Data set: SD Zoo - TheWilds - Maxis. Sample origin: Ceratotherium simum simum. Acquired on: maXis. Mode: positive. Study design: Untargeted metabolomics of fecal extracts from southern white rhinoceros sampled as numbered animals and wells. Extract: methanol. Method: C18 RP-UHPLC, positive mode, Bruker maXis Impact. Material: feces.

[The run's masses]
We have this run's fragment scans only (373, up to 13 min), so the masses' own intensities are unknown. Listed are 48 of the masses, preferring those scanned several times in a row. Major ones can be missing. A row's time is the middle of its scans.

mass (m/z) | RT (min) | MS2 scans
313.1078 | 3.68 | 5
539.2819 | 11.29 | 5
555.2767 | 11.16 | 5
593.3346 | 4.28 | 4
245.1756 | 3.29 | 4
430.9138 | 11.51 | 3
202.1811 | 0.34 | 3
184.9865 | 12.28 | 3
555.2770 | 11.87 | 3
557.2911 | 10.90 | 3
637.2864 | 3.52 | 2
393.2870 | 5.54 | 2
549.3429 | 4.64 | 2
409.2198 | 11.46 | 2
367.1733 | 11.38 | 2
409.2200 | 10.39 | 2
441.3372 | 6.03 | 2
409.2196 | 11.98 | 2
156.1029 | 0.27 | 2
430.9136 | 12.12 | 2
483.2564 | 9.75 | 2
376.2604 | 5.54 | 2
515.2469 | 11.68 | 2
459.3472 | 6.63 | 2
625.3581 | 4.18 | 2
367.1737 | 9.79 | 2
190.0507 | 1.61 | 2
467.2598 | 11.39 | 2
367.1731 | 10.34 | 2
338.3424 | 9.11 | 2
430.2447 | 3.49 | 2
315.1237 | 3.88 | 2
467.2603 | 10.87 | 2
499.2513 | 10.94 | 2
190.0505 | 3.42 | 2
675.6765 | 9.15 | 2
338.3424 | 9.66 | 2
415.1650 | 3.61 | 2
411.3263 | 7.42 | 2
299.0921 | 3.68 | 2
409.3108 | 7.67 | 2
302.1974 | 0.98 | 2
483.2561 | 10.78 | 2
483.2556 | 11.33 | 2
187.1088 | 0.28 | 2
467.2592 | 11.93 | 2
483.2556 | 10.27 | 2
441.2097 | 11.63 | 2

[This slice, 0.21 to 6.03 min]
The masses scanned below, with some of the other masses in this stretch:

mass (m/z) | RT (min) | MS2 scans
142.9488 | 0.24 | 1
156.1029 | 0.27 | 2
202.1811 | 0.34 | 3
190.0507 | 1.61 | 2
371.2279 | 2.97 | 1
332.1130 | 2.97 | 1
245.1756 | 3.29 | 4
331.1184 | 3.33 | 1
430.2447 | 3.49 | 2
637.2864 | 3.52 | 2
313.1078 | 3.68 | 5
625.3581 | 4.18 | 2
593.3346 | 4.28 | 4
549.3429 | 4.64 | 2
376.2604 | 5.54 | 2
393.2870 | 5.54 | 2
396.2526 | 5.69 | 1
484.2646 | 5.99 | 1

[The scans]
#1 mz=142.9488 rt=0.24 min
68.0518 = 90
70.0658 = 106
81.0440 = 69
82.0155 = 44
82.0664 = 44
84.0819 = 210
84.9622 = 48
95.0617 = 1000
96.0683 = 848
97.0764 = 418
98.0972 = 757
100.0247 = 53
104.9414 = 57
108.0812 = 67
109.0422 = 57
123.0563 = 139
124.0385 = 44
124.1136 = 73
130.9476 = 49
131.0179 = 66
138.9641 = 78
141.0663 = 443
Formula: undetermined. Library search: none.

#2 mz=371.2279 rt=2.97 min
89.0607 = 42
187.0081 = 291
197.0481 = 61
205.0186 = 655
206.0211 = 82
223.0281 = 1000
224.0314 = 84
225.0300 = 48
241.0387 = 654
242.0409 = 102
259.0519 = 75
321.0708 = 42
The ion is C16H35O9+. This scan alone may not settle the call. Much of the strong signal is not assigned to this ion.

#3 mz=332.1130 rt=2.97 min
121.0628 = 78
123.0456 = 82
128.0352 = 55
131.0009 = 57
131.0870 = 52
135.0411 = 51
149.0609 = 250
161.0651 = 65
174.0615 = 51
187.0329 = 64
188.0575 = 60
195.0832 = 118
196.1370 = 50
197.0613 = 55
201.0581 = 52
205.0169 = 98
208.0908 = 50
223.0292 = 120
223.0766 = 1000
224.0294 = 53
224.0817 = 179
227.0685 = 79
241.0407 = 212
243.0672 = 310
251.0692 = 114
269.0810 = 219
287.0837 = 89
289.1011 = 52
Tentative composition C17H18NO6+. Estimated probability 0.55.
Peak assignments:
- m/z 131.0870 C10H11+
- m/z 149.0609 C9H9O2+
- m/z 188.0575 C7H10NO5+
- m/z 195.0832 C14H11O+
- m/z 197.0613 C13H9O2+
- m/z 201.0581 C12H9O3+
- m/z 223.0766 C15H11O2+
- m/z 243.0672 C14H11O4+
- m/z 251.0692 C16H11O3+
- m/z 269.0810 C16H13O4+

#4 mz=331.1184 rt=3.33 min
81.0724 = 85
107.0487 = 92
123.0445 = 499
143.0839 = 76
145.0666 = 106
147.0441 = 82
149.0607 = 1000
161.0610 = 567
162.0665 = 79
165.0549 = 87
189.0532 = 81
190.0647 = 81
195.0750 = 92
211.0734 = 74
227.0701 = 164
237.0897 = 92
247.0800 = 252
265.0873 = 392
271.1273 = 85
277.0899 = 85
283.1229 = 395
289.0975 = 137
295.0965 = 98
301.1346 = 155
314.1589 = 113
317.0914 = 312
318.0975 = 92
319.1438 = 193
Ion C18H19O6+, likely [M+H]+ of C18H18O6; structure open. Estimated probability 0.77.
Peak assignments:
- m/z 81.0724 C6H9+
- m/z 107.0487 C7H7O+
- m/z 145.0666 C10H9O+
- m/z 147.0441 C9H7O2+
- m/z 149.0607 C9H9O2+
- m/z 161.0610 C10H9O2+
- m/z 165.0549 C9H9O3+
- m/z 227.0701 C14H11O3+
- m/z 247.0800 C17H11O2+
- m/z 265.0873 C17H13O3+
- m/z 277.0899 C18H13O3+
- m/z 295.0965 C18H15O4+

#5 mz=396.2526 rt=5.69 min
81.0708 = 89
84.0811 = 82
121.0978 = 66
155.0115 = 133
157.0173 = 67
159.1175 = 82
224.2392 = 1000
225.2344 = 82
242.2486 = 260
Tentative composition C18H39NO6P+. Estimated probability 0.79.
Peak assignments:
- m/z 81.0708 C6H9+
- m/z 84.0811 C5H10N+
- m/z 155.0115 C3H8O5P+
- m/z 159.1175 C12H15+
- m/z 224.2392 C15H30N+
- m/z 242.2486 C15H32NO+

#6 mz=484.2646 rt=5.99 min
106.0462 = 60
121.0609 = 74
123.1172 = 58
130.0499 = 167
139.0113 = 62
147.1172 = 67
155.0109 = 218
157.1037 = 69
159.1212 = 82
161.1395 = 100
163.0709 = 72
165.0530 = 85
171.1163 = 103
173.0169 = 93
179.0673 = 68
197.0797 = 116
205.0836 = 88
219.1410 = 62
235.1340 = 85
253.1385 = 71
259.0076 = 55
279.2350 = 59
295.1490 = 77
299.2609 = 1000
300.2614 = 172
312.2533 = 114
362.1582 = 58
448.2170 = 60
Tentatively the lipid LPS 15:0 (C21H42NO9P, [M+H]+). This scan alone may not settle the call. Estimated probability 0.57.
Peak assignments:
- m/z 123.1172 C9H15+
- m/z 130.0499 C5H8NO3+
- m/z 147.1172 C11H15+
- m/z 155.0109 C3H8O5P+
- m/z 157.1037 C12H13+
- m/z 171.1163 C13H15+
- m/z 219.1410 C14H19O2+
- m/z 235.1340 C14H19O3+
- m/z 279.2350 C18H31O2+
- m/z 299.2609 C18H35O3+
- m/z 312.2533 C18H34NO3+
- m/z 362.1582 C12H29NO9P+

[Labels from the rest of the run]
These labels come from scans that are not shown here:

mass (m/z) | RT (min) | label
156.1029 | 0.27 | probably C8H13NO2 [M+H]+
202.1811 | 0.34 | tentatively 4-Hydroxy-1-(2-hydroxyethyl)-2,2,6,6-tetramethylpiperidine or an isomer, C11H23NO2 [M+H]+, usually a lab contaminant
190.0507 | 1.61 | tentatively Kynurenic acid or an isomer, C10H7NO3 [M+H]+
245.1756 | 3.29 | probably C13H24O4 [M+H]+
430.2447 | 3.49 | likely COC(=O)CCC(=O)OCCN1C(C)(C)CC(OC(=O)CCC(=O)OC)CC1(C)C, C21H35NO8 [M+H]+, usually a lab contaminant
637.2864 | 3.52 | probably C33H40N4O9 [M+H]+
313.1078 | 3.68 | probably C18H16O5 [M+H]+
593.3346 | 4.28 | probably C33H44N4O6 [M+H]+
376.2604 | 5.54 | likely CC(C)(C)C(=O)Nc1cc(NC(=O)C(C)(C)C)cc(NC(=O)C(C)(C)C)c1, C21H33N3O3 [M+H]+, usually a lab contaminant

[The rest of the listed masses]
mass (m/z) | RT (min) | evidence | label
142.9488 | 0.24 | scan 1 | not assigned
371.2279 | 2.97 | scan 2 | probably C16H35O9+ (the spectrum may be mixed)
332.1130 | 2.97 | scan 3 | tentatively C17H18NO6+
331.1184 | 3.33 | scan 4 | probably C18H18O6 [M+H]+
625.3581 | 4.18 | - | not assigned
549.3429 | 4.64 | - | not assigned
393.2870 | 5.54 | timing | probably [M+NH4]+ of the molecule that gives 376.2604 (C21H33N3O3), usually a lab contaminant
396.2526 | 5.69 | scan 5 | tentatively C18H39NO6P+
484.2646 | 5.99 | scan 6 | tentatively LPS 15:0, C21H42NO9P [M+H]+

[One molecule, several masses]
- At 5.54 min, 2 masses probably come from one molecule, likely CC(C)(C)C(=O)Nc1cc(NC(=O)C(C)(C)C)cc(NC(=O)C(C)(C)C)c1 (C21H33N3O3), usually a lab contaminant: 376.2604 [M+H]+ and 393.2870 [M+NH4]+.